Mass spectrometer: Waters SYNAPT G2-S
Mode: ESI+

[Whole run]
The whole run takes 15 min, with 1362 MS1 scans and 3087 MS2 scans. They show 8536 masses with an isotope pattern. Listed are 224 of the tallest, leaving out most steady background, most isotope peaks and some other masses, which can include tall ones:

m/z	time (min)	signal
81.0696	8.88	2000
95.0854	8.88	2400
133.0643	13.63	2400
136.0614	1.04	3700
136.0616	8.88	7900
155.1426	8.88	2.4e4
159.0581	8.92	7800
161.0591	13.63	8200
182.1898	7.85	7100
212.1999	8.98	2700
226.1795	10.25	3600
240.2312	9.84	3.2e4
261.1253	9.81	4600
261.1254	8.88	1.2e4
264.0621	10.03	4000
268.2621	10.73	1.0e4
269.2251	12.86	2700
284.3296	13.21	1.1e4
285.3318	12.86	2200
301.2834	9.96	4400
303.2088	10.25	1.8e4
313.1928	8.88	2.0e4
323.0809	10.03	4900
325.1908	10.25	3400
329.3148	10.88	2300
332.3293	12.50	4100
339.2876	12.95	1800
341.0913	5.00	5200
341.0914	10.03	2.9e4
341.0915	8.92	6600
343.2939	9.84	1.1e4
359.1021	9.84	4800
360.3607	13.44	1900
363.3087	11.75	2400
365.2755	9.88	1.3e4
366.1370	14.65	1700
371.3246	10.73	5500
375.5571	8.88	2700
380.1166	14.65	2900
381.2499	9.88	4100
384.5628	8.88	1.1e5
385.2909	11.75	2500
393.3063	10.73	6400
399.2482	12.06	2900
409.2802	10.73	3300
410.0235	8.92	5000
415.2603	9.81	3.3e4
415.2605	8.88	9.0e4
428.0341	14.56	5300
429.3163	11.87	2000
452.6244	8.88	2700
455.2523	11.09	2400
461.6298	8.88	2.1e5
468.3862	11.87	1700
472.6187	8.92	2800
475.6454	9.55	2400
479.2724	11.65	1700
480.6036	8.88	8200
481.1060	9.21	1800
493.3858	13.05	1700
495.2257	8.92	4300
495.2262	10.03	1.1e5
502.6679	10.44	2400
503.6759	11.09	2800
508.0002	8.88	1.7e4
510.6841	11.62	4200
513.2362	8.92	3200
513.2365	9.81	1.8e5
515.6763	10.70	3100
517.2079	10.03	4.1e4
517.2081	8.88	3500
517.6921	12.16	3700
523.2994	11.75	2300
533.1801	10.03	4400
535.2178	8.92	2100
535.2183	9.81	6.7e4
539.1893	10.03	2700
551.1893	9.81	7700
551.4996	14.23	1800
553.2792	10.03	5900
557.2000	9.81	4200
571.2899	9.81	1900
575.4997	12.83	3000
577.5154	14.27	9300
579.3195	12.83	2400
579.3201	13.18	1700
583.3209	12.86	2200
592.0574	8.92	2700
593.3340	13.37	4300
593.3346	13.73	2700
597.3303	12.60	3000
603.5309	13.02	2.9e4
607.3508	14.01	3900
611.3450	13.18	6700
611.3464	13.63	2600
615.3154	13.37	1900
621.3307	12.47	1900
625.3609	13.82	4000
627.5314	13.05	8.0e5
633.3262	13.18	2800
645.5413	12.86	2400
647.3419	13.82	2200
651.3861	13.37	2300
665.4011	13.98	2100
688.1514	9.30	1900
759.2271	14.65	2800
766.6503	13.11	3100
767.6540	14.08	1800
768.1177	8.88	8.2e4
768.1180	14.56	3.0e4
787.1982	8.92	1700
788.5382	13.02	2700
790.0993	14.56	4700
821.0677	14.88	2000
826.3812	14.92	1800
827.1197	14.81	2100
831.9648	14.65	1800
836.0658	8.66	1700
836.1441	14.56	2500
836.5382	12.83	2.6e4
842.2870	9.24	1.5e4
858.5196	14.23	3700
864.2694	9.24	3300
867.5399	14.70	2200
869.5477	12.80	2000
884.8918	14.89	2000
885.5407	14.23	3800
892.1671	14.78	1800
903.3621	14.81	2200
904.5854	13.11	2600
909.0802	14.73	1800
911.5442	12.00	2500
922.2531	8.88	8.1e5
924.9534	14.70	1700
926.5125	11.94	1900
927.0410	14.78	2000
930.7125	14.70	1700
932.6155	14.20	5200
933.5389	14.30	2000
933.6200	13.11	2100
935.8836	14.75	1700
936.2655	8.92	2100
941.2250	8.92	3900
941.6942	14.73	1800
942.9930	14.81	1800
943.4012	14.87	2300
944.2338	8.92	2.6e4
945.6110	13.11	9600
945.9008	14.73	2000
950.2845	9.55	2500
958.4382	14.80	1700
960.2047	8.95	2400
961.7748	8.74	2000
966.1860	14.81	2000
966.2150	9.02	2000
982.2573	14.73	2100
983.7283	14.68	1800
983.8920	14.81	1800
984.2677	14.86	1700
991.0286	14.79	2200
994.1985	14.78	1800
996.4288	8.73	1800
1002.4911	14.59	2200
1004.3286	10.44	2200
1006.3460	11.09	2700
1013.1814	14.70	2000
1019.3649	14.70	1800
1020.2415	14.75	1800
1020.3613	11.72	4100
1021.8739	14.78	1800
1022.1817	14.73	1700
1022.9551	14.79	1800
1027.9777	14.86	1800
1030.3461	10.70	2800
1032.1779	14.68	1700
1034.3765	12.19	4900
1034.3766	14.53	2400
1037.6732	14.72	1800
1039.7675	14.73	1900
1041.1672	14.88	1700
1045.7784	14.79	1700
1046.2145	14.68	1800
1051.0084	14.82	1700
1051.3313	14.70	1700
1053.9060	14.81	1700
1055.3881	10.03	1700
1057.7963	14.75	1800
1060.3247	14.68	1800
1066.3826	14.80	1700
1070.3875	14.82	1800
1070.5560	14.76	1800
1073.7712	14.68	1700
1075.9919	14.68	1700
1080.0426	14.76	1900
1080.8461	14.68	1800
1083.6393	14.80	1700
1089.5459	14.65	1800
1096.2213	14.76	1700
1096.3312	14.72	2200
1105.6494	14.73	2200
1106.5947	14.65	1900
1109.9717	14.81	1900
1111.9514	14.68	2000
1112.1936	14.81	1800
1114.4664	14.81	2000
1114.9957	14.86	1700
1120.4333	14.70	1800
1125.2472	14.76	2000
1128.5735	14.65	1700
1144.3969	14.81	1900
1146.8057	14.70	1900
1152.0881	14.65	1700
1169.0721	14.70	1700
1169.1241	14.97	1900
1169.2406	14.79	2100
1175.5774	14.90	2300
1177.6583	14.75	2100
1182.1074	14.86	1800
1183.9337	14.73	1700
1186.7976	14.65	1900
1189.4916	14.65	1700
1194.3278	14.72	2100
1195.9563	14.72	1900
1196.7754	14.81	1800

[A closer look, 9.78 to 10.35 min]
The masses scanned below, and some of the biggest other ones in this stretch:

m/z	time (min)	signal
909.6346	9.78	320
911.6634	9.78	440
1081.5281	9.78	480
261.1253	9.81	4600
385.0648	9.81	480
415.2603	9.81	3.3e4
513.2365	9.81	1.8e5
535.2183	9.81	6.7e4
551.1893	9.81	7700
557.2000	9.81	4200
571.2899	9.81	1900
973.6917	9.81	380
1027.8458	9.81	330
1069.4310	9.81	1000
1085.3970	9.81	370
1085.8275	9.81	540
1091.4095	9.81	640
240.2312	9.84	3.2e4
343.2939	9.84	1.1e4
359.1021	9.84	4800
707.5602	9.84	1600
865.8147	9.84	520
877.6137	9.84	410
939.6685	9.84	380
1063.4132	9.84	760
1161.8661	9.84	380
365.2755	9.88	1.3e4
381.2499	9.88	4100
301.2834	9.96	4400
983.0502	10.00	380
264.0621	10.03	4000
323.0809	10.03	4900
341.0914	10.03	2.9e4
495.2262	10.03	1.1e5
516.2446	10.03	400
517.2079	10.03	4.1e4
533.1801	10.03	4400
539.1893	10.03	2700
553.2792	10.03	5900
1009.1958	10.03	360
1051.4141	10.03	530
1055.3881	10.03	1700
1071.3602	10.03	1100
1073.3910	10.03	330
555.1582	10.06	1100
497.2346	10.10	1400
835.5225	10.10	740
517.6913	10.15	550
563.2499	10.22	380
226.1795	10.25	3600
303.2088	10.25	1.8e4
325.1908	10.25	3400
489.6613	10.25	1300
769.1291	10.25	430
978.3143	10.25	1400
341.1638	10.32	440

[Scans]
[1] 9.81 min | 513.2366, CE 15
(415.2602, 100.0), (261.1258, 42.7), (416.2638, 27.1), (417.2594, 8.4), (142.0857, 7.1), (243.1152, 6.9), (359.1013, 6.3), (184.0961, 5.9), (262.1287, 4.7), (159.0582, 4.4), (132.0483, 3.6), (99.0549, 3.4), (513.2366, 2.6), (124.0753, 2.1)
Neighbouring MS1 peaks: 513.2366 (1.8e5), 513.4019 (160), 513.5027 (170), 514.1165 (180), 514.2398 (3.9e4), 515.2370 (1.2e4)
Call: [M+H]+ of C21H41N2O8PS, probably decanoyl-4'-phosphopantetheine, CCCCCCCCCC(=O)SCCNC(=O)CCNC(=O)C(O)C(C)(C)COP(=O)(O)O. (p = 0.75). Likely class: Carboxylic acids and derivatives.
Candidates for C21H41N2O8PS [M+H]+, with the chance of each:
  decanoyl-4'-phosphopantetheine, CCCCCCCCCC(=O)SCCNC(=O)CCNC(=O)C(O)C(C)(C)COP(=O)(O)O 0.75
  other 0.25
Fragment ions:
  m/z 142.0857 C7H12NO2+
  m/z 159.0582 C6H11N2OS+
  m/z 184.0961 C9H14NO3+
  m/z 359.1013 C11H24N2O7PS+ (piece *SCCNC(=O)CCNC(=O)C(O)C(C)(C)COP(=O)(O)O)
  m/z 415.2602 C21H39N2O4S+ (piece *CC(C)(C)C(O)C(=O)NCCC(=O)NCCSC(=O)CCCCCCCCC)
  m/z 513.2366 precursor

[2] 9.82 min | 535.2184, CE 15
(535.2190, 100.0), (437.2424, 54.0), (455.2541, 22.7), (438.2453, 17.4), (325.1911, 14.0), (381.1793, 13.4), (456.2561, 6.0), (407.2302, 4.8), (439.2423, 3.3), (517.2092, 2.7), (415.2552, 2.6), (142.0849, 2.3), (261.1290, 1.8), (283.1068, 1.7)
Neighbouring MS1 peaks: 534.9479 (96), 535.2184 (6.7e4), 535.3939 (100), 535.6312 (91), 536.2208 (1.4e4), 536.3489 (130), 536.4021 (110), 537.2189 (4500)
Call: Elutes with scan 1, and the two masses fit one molecule, C21H41N2O8PS, as [M+H]+ there and [M+Na]+ here. [M+Na]+ of C21H41N2O8PS, probably decanoyl-4'-phosphopantetheine, CCCCCCCCCC(=O)SCCNC(=O)CCNC(=O)C(O)C(C)(C)COP(=O)(O)O. (p = 0.73). Likely class: Carboxylic acids and derivatives.
Candidates for C21H41N2O8PS [M+Na]+, with the chance of each:
  decanoyl-4'-phosphopantetheine, CCCCCCCCCC(=O)SCCNC(=O)CCNC(=O)C(O)C(C)(C)COP(=O)(O)O 0.73
  other 0.27
Fragment ions:
  m/z 437.2424 C21H38N2NaO4S+ (loss of H3PO4)
  m/z 455.2541 C21H40N2NaO5S+ (loss of HPO3)
  m/z 517.2092 C21H39N2NaO7PS+ (loss of H2O)
  m/z 535.2190 precursor

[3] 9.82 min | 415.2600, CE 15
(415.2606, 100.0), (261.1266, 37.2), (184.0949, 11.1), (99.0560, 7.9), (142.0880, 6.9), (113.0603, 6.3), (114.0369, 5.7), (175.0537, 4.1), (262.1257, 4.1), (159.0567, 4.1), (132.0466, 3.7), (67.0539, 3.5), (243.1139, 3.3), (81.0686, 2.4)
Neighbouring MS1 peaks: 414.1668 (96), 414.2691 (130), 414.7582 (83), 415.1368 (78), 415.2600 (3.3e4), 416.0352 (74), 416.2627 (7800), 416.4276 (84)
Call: Elutes with scan 1, which has this ion among its fragments, so it may be a piece broken off in the ion source. Without that clue: Formula: undetermined. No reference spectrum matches.

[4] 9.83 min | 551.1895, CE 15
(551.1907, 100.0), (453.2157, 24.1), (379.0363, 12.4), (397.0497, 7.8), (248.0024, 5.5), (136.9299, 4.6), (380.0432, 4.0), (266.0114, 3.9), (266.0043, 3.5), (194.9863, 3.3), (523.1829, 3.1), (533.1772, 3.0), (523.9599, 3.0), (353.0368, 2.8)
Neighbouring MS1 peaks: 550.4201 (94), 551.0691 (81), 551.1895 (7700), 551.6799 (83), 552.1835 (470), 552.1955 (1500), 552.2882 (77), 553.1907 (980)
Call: Comes out with scan 1, and the two masses fit one molecule, C21H41N2O8PS, as [M+H]+ there and [M+K]+ here. Tentatively decanoyl-4'-phosphopantetheine, CCCCCCCCCC(=O)SCCNC(=O)CCNC(=O)C(O)C(C)(C)COP(=O)(O)O (C21H41N2O8PS, [M+K]+). (p = 0.68). Likely class: Carboxylic acids and derivatives. Another ion of the same compound would help confirm this.
Fragment ions:
  m/z 379.0363 C12H21KO7PS+
  m/z 397.0497 C12H23KO8PS+
  m/z 533.1772 C21H39KN2O7PS+ (loss of H2O)
  m/z 551.1907 precursor

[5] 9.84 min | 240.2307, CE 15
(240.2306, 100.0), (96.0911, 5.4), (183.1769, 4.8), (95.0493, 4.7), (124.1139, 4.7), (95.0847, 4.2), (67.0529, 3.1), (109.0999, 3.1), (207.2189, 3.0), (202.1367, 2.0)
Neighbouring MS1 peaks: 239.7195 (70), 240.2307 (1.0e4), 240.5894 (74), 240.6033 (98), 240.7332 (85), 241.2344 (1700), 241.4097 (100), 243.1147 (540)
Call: Ion formula C15H30NO+; adduct and structure open. May be an in-source fragment. (p = 0.98).
Fragment ions:
  m/z 67.0529 C5H7+
  m/z 95.0493 C6H7O+
  m/z 95.0847 C7H11+
  m/z 109.0999 C8H13+
  m/z 240.2306 precursor

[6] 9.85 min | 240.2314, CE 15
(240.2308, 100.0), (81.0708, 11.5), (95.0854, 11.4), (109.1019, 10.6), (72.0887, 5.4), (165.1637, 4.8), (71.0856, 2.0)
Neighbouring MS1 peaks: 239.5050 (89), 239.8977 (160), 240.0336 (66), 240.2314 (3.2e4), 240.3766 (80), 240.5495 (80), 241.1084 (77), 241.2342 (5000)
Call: Ion formula C15H30NO+; adduct and structure open. (p = 0.95).
Fragment ions:
  m/z 71.0856 C5H11+
  m/z 81.0708 C6H9+
  m/z 95.0854 C7H11+
  m/z 109.1019 C8H13+
  m/z 165.1637 C12H21+ (loss of C3H9NO)
  m/z 240.2308 precursor

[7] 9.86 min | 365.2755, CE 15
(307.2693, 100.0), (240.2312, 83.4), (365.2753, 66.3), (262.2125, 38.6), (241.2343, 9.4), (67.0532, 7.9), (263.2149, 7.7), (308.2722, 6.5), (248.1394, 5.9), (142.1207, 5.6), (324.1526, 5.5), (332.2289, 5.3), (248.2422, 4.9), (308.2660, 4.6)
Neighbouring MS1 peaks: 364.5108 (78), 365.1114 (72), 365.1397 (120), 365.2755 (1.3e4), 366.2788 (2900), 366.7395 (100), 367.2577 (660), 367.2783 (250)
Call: [M+Na]+ of C19H38N2O3: Lauramidopropyl betaine, CCCCCCCCCCCC(=O)NCCC[N+](C)(C)CC(=O)[O-], or an isomer much like it. (p = 0.93). Likely class: Carboxylic acids and derivatives.
Fragment ions:
  m/z 142.1207 C8H16NO+
  m/z 240.2312 C15H30NO+
  m/z 307.2693 C17H36N2NaO+ (loss of C2H2O2)
  m/z 365.2753 precursor

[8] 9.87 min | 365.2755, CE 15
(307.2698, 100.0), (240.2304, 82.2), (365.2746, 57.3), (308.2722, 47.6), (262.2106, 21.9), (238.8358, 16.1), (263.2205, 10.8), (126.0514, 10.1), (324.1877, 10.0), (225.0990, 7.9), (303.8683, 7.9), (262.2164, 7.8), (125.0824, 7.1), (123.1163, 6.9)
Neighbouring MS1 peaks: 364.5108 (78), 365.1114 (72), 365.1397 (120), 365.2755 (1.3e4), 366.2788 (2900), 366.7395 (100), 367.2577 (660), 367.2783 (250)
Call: [M+Na]+ of C19H38N2O3: Lauramidopropyl betaine, CCCCCCCCCCCC(=O)NCCC[N+](C)(C)CC(=O)[O-], or an isomer much like it. (p = 0.92). Likely class: Carboxylic acids and derivatives.
Fragment ions:
  m/z 123.1163 C9H15+
  m/z 126.0514 C4H9NNaO2+
  m/z 240.2304 C15H30NO+
  m/z 262.2106 C15H29NNaO+
  m/z 262.2164 C17H28NO+
  m/z 365.2746 precursor

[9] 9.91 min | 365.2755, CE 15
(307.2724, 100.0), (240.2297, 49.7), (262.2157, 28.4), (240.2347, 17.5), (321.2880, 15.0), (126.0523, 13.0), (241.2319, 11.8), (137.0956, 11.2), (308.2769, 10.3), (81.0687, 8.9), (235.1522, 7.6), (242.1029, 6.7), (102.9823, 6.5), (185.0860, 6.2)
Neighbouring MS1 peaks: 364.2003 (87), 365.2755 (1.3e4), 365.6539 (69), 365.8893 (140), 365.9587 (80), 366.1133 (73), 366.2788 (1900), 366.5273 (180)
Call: [M+Na]+ of C19H38N2O3: Lauramidopropyl betaine, CCCCCCCCCCCC(=O)NCCC[N+](C)(C)CC(=O)[O-], or an isomer much like it. (p = 0.92). Likely class: Carboxylic acids and derivatives.
Fragment ions:
  m/z 126.0523 C4H9NNaO2+
  m/z 137.0956 C9H13O+
  m/z 240.2297 C15H30NO+
  m/z 321.2880 C18H38N2NaO+ (loss of CO2)

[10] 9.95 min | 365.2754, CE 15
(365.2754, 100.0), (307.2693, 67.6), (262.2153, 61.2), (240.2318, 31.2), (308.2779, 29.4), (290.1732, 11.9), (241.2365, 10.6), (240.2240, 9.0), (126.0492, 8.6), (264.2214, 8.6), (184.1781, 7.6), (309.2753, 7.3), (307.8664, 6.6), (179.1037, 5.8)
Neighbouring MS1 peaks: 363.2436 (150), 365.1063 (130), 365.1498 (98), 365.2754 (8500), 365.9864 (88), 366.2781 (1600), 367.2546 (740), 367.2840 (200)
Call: [M+Na]+ of C19H38N2O3: Lauramidopropyl betaine, CCCCCCCCCCCC(=O)NCCC[N+](C)(C)CC(=O)[O-], or an isomer much like it. (p = 0.93). Likely class: Carboxylic acids and derivatives.
Fragment ions:
  m/z 179.1037 C9H16NaO2+
  m/z 240.2318 C15H30NO+
  m/z 307.2693 C17H36N2NaO+ (loss of C2H2O2)
  m/z 365.2754 precursor

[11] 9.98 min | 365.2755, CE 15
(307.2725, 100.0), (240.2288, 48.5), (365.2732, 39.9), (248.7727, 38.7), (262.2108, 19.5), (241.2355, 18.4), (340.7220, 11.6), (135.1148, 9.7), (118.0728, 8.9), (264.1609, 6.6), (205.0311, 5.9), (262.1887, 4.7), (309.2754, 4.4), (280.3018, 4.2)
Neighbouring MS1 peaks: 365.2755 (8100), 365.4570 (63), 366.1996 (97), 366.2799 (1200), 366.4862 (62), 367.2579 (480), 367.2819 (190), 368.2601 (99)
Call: [M+Na]+ of C19H38N2O3: Lauramidopropyl betaine, CCCCCCCCCCCC(=O)NCCC[N+](C)(C)CC(=O)[O-], or an isomer much like it. (p = 0.91). Likely class: Carboxylic acids and derivatives.
Fragment ions:
  m/z 240.2288 C15H30NO+
  m/z 262.2108 C15H29NNaO+
  m/z 365.2732 precursor

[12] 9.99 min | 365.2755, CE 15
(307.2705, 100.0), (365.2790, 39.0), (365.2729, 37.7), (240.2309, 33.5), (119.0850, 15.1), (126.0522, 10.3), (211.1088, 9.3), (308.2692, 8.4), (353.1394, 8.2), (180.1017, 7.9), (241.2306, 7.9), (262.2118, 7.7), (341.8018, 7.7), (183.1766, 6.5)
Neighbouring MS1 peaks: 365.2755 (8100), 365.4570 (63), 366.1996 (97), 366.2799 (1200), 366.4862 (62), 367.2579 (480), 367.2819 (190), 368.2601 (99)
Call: [M+Na]+ of C19H38N2O3: Lauramidopropyl betaine, CCCCCCCCCCCC(=O)NCCC[N+](C)(C)CC(=O)[O-], or an isomer much like it. (p = 0.92). Likely class: Carboxylic acids and derivatives.
Fragment ions:
  m/z 119.0850 C9H11+
  m/z 126.0522 C4H9NNaO2+
  m/z 180.1017 C10H14NO2+
  m/z 240.2309 C15H30NO+
  m/z 262.2118 C15H29NNaO+
  m/z 365.2729 precursor
  m/z 365.2790 precursor

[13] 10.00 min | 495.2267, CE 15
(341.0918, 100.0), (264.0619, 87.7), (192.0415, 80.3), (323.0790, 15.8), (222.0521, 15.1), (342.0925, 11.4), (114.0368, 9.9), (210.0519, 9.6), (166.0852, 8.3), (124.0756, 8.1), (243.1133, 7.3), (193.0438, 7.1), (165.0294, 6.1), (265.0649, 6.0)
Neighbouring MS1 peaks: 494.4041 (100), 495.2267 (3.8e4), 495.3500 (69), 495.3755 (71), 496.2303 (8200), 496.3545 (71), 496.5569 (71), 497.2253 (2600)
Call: Ion formula C21H40N2O7PS+; adduct and structure open. Another ion of the same compound would help confirm this. (p = 0.93).
Fragment ions:
  m/z 114.0368 C5H8NS+
  m/z 124.0756 C7H10NO+
  m/z 166.0852 C9H12NO2+
  m/z 323.0790 C11H20N2O5PS+
  m/z 341.0918 C11H22N2O6PS+

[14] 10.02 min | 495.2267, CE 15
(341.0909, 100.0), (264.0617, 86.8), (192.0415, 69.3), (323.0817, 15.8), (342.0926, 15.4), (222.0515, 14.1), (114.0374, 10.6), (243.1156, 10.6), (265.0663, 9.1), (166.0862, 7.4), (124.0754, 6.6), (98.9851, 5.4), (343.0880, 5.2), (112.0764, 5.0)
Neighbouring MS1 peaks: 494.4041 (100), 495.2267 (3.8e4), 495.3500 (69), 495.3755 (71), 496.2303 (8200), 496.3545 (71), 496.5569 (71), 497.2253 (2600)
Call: Ion formula C21H40N2O7PS+; adduct and structure open. Another ion of the same compound would help confirm this. (p = 0.91).
Fragment ions:
  m/z 98.9851 H4O4P+
  m/z 112.0764 C6H10NO+
  m/z 114.0374 C5H8NS+
  m/z 124.0754 C7H10NO+
  m/z 166.0862 C9H12NO2+
  m/z 323.0817 C11H20N2O5PS+
  m/z 341.0909 C11H22N2O6PS+

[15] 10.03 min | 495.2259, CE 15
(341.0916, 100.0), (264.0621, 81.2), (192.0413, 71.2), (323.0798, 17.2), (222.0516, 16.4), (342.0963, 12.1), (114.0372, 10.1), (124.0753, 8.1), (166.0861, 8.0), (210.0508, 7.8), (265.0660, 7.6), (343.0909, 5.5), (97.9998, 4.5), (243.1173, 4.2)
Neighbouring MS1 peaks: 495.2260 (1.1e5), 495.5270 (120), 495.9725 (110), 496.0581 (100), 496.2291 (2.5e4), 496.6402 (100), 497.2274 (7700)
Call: Best ion formula, uncertain: C21H40N2O7PS+. Another ion of the same compound would help confirm this. (p = 0.88).
Fragment ions:
  m/z 114.0372 C5H8NS+
  m/z 124.0753 C7H10NO+
  m/z 166.0861 C9H12NO2+
  m/z 323.0798 C11H20N2O5PS+
  m/z 341.0916 C11H22N2O6PS+

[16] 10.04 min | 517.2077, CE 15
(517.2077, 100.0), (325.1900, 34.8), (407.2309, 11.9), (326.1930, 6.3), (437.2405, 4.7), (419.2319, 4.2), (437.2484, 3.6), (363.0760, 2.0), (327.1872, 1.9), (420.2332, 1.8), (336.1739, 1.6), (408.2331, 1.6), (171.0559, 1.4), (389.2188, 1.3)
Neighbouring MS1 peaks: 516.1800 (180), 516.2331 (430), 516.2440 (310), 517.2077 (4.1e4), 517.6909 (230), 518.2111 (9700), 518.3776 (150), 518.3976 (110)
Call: Comes out with scan 13, and together they fit one molecule, C21H39N2O7PS, as [M+H]+ there and [M+Na]+ here. That would make the ion C21H39N2NaO7PS+.
Fragment ions:
  m/z 419.2319 C21H36N2NaO3S+ (loss of H3PO4)
  m/z 437.2484 C21H39N2NaO4P+ (loss of SO3)
  m/z 517.2077 precursor

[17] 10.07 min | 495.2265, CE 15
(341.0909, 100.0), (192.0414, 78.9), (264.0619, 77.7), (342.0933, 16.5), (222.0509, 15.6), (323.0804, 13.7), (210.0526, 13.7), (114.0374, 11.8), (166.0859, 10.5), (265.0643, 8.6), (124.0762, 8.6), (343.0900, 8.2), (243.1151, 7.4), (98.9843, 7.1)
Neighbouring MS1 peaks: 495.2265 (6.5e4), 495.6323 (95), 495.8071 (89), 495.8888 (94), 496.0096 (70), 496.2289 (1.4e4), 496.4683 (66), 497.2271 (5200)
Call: Ion formula C21H40N2O7PS+; adduct and structure open. Another ion of the same compound would help confirm this. (p = 0.91).
Fragment ions:
  m/z 98.9843 H4O4P+
  m/z 114.0374 C5H8NS+
  m/z 124.0762 C7H10NO+
  m/z 166.0859 C9H12NO2+
  m/z 323.0804 C11H20N2O5PS+
  m/z 341.0909 C11H22N2O6PS+

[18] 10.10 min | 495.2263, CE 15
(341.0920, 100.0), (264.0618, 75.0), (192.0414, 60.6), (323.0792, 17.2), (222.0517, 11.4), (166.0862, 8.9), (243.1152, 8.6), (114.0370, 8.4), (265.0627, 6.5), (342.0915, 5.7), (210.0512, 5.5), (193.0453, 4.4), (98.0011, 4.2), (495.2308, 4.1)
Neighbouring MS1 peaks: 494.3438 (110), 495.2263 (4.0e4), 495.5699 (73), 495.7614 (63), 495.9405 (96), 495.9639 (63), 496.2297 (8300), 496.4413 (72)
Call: Ion formula C21H40N2O7PS+; adduct and structure open. Another ion of the same compound would help confirm this. (p = 0.92).
Fragment ions:
  m/z 114.0370 C5H8NS+
  m/z 166.0862 C9H12NO2+
  m/z 323.0792 C11H20N2O5PS+
  m/z 341.0920 C11H22N2O6PS+
  m/z 495.2308 precursor

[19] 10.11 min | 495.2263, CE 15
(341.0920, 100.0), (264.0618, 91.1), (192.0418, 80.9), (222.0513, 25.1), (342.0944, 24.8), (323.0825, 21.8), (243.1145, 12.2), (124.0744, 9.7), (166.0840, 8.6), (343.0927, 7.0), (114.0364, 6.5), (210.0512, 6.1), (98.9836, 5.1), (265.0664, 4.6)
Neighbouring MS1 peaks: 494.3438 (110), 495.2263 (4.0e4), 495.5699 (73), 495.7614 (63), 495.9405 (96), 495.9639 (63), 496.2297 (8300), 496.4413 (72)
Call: Ion formula C21H40N2O7PS+; adduct and structure open. Another ion of the same compound would help confirm this. (p = 0.91).
Fragment ions:
  m/z 98.9836 H4O4P+
  m/z 114.0364 C5H8NS+
  m/z 124.0744 C7H10NO+
  m/z 166.0840 C9H12NO2+
  m/z 323.0825 C11H20N2O5PS+
  m/z 341.0920 C11H22N2O6PS+
  m/z 343.0927 C12H24O7PS+

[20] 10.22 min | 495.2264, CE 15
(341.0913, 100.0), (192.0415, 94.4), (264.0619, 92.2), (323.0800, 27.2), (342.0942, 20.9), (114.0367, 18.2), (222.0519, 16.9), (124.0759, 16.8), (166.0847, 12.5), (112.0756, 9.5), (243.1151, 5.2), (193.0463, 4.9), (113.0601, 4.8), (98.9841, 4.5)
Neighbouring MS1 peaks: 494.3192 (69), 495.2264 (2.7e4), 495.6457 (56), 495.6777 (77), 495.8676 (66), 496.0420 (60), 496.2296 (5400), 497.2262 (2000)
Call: Ion formula C21H40N2O7PS+; adduct and structure open. Another ion of the same compound would help confirm this. (p = 0.92).
Fragment ions:
  m/z 98.9841 H4O4P+
  m/z 112.0756 C6H10NO+
  m/z 113.0601 C6H9O2+
  m/z 114.0367 C5H8NS+
  m/z 124.0759 C7H10NO+
  m/z 166.0847 C9H12NO2+
  m/z 323.0800 C11H20N2O5PS+
  m/z 341.0913 C11H22N2O6PS+

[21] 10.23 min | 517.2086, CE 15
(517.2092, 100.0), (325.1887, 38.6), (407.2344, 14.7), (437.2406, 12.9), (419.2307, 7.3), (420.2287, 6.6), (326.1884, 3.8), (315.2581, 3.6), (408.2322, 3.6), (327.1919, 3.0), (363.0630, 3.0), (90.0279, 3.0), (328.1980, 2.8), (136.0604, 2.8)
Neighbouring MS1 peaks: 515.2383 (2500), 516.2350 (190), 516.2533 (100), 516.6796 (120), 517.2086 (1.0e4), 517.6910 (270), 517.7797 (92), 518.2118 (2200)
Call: This mass peaks at the same time as that of scan 13, and the two masses fit one molecule, C21H39N2O7PS, as [M+H]+ there and [M+Na]+ here. The ion is then C21H39N2NaO7PS+.
Fragment ions:
  m/z 136.0604 C4H10NO4+
  m/z 328.1980 C15H32NNaO3P+
  m/z 419.2307 C21H36N2NaO3S+ (loss of H3PO4)
  m/z 517.2092 precursor

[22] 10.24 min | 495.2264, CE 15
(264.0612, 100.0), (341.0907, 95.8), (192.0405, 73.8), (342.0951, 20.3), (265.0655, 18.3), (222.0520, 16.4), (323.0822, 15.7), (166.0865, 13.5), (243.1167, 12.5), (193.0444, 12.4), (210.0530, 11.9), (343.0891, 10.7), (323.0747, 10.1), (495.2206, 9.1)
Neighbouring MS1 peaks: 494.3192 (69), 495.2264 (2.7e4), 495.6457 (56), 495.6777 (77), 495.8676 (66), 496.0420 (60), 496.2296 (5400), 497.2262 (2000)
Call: Ion formula C21H40N2O7PS+; adduct and structure open. Another ion of the same compound would help confirm this. (p = 0.93).
Fragment ions:
  m/z 166.0865 C9H12NO2+
  m/z 192.0405 C6H11NO4P+
  m/z 323.0822 C11H20N2O5PS+
  m/z 341.0907 C11H22N2O6PS+

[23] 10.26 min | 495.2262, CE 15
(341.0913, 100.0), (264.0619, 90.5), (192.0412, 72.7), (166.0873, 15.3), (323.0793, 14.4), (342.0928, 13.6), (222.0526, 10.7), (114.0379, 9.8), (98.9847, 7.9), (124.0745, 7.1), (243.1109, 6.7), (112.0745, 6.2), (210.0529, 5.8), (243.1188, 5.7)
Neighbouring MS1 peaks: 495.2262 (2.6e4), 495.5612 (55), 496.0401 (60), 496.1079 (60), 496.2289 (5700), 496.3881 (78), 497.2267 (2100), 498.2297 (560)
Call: Ion formula C21H40N2O7PS+; adduct and structure open. Another ion of the same compound would help confirm this. (p = 0.93).
Fragment ions:
  m/z 98.9847 H4O4P+
  m/z 112.0745 C6H10NO+
  m/z 114.0379 C5H8NS+
  m/z 124.0745 C7H10NO+
  m/z 192.0412 C6H11NO4P+
  m/z 323.0793 C11H20N2O5PS+
  m/z 341.0913 C11H22N2O6PS+

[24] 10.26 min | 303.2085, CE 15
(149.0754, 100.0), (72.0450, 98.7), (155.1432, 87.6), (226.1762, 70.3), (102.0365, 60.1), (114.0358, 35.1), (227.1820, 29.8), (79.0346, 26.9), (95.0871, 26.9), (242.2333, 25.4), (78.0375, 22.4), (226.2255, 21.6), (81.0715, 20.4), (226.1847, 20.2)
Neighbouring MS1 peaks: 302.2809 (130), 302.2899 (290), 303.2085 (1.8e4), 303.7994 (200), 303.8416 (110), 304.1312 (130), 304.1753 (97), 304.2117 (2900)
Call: Formula candidates: C15H31N2O2S+, score 0.21. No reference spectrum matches.

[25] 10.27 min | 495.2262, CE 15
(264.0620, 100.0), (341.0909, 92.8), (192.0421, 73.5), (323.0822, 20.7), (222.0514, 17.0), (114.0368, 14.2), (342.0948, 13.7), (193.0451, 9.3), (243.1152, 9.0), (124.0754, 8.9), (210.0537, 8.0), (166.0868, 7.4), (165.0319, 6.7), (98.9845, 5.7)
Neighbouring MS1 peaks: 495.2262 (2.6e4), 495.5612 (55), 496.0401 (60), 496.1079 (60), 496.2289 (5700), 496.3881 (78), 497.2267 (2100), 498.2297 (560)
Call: Ion formula C21H40N2O7PS+; adduct and structure open. Another ion of the same compound would help confirm this. (p = 0.91).
Fragment ions:
  m/z 98.9845 H4O4P+
  m/z 114.0368 C5H8NS+
  m/z 124.0754 C7H10NO+
  m/z 166.0868 C9H12NO2+
  m/z 323.0822 C11H20N2O5PS+
  m/z 341.0909 C11H22N2O6PS+

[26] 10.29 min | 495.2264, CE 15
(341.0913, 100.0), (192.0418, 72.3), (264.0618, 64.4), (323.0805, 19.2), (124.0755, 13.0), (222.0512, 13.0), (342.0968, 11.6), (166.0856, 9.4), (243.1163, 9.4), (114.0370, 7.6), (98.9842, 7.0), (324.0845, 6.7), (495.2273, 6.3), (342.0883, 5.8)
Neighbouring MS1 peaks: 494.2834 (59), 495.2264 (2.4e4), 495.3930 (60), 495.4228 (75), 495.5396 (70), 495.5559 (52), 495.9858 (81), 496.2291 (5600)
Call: Ion formula C21H40N2O7PS+; adduct and structure open. Another ion of the same compound would help confirm this. (p = 0.92).
Fragment ions:
  m/z 98.9842 H4O4P+
  m/z 114.0370 C5H8NS+
  m/z 124.0755 C7H10NO+
  m/z 166.0856 C9H12NO2+
  m/z 323.0805 C11H20N2O5PS+
  m/z 341.0913 C11H22N2O6PS+
  m/z 495.2273 precursor

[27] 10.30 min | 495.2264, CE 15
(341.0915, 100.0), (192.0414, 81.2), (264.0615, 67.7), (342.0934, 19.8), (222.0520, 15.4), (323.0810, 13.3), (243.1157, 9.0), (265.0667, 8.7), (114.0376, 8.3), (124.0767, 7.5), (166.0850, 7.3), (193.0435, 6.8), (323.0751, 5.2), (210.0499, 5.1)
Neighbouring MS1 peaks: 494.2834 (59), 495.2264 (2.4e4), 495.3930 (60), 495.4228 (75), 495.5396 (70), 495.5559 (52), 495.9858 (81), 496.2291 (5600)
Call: Ion formula C21H40N2O7PS+; adduct and structure open. Another ion of the same compound would help confirm this. (p = 0.92).
Fragment ions:
  m/z 114.0376 C5H8NS+
  m/z 124.0767 C7H10NO+
  m/z 166.0850 C9H12NO2+
  m/z 323.0810 C11H20N2O5PS+
  m/z 341.0915 C11H22N2O6PS+

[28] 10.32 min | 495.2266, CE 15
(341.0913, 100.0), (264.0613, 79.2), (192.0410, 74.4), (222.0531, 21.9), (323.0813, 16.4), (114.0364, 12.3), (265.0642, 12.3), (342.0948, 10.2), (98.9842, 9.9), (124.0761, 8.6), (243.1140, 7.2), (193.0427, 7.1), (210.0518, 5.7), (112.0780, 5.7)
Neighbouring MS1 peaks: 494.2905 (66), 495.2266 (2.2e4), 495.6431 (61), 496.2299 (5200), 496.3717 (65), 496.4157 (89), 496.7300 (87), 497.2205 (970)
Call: Ion formula C21H40N2O7PS+; adduct and structure open. Another ion of the same compound would help confirm this. (p = 0.92).
Fragment ions:
  m/z 98.9842 H4O4P+
  m/z 114.0364 C5H8NS+
  m/z 124.0761 C7H10NO+
  m/z 192.0410 C6H11NO4P+
  m/z 323.0813 C11H20N2O5PS+
  m/z 341.0913 C11H22N2O6PS+

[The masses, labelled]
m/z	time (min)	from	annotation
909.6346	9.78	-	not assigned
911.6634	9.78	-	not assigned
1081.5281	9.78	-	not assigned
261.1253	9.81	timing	probably an in-source fragment of the molecule that gives 513.2365 (likely decanoyl-4'-phosphopantetheine)
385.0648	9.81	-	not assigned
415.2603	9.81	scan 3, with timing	probably an in-source fragment of the molecule that gives 513.2365 (likely decanoyl-4'-phosphopantetheine)
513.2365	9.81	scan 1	likely decanoyl-4'-phosphopantetheine, C21H41N2O8PS [M+H]+
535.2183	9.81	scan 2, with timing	probably [M+Na]+ of the molecule that gives 513.2365 (likely decanoyl-4'-phosphopantetheine)
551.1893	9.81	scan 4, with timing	probably [M+K]+ of the molecule that gives 513.2365 (likely decanoyl-4'-phosphopantetheine)
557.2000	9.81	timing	probably [M+2Na-H]+ of the molecule that gives 513.2365 (likely decanoyl-4'-phosphopantetheine)
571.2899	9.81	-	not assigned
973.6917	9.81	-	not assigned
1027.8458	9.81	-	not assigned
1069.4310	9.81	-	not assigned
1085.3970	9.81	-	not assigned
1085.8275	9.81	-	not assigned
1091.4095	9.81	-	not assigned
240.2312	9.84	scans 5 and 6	probably C15H30NO+
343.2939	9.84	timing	probably [M+H]+ of the molecule that gives 365.2755 (Lauramidopropyl betaine or an isomer), usually a lab contaminant
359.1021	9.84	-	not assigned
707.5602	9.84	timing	probably [2M+Na]+ of the molecule that gives 365.2755 (Lauramidopropyl betaine or an isomer), usually a lab contaminant
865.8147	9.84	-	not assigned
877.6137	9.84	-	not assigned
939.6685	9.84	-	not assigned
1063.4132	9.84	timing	probably [2M+K]+ of the molecule that gives 513.2365 (likely decanoyl-4'-phosphopantetheine)
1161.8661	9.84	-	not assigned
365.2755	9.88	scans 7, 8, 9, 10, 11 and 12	Lauramidopropyl betaine or an isomer, C19H38N2O3 [M+Na]+, usually a lab contaminant
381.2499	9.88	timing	probably [M+K]+ of the molecule that gives 365.2755 (Lauramidopropyl betaine or an isomer), usually a lab contaminant
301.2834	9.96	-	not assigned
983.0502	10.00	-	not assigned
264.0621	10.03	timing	probably an in-source fragment of the molecule that gives 495.2262 (C21H39N2O7PS)
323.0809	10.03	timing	probably an in-source fragment of the molecule that gives 495.2262 (C21H39N2O7PS)
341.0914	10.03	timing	probably an in-source fragment of the molecule that gives 495.2262 (C21H39N2O7PS)
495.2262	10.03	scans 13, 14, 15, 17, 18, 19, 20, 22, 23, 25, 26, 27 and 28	probably C21H40N2O7PS+, which with 517.2079, 533.1801, 539.1893, 264.0621, 323.0809 and 341.0914 fits [M+H]+ of C21H39N2O7PS
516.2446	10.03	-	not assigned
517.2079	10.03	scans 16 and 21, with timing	probably [M+Na]+ of the molecule that gives 495.2262 (C21H39N2O7PS)
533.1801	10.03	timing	probably [M+K]+ of the molecule that gives 495.2262 (C21H39N2O7PS)
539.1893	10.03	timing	probably [M+2Na-H]+ of the molecule that gives 495.2262 (C21H39N2O7PS)
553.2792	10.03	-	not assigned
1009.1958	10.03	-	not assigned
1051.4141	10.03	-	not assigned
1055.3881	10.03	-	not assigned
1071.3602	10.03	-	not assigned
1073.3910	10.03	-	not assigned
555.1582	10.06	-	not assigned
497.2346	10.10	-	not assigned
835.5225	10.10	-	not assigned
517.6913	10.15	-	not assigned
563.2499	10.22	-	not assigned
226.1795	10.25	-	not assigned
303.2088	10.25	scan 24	not assigned
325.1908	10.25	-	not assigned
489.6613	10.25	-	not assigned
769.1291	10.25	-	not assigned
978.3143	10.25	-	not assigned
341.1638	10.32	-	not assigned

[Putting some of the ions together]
- At 9.81 min, 7 masses probably come from one molecule, likely decanoyl-4'-phosphopantetheine (C21H41N2O8PS): 513.2365 [M+H]+, 535.2183 [M+Na]+, 551.1893 [M+K]+, 557.2000 [M+2Na-H]+, 1063.4132 [2M+K]+, 261.1253 fragment and 415.2603 fragment.
- At 9.88 min, 4 masses probably come from one molecule, Lauramidopropyl betaine or an isomer (C19H38N2O3), usually a lab contaminant: 365.2755 [M+Na]+, 343.2939 [M+H]+, 381.2499 [M+K]+ and 707.5602 [2M+Na]+.
- At 10.03 min, 7 masses probably come from one molecule, C21H39N2O7PS: 495.2262 [M+H]+, 517.2079 [M+Na]+, 533.1801 [M+K]+, 539.1893 [M+2Na-H]+, 264.0621 fragment, 323.0809 fragment and 341.0914 fragment.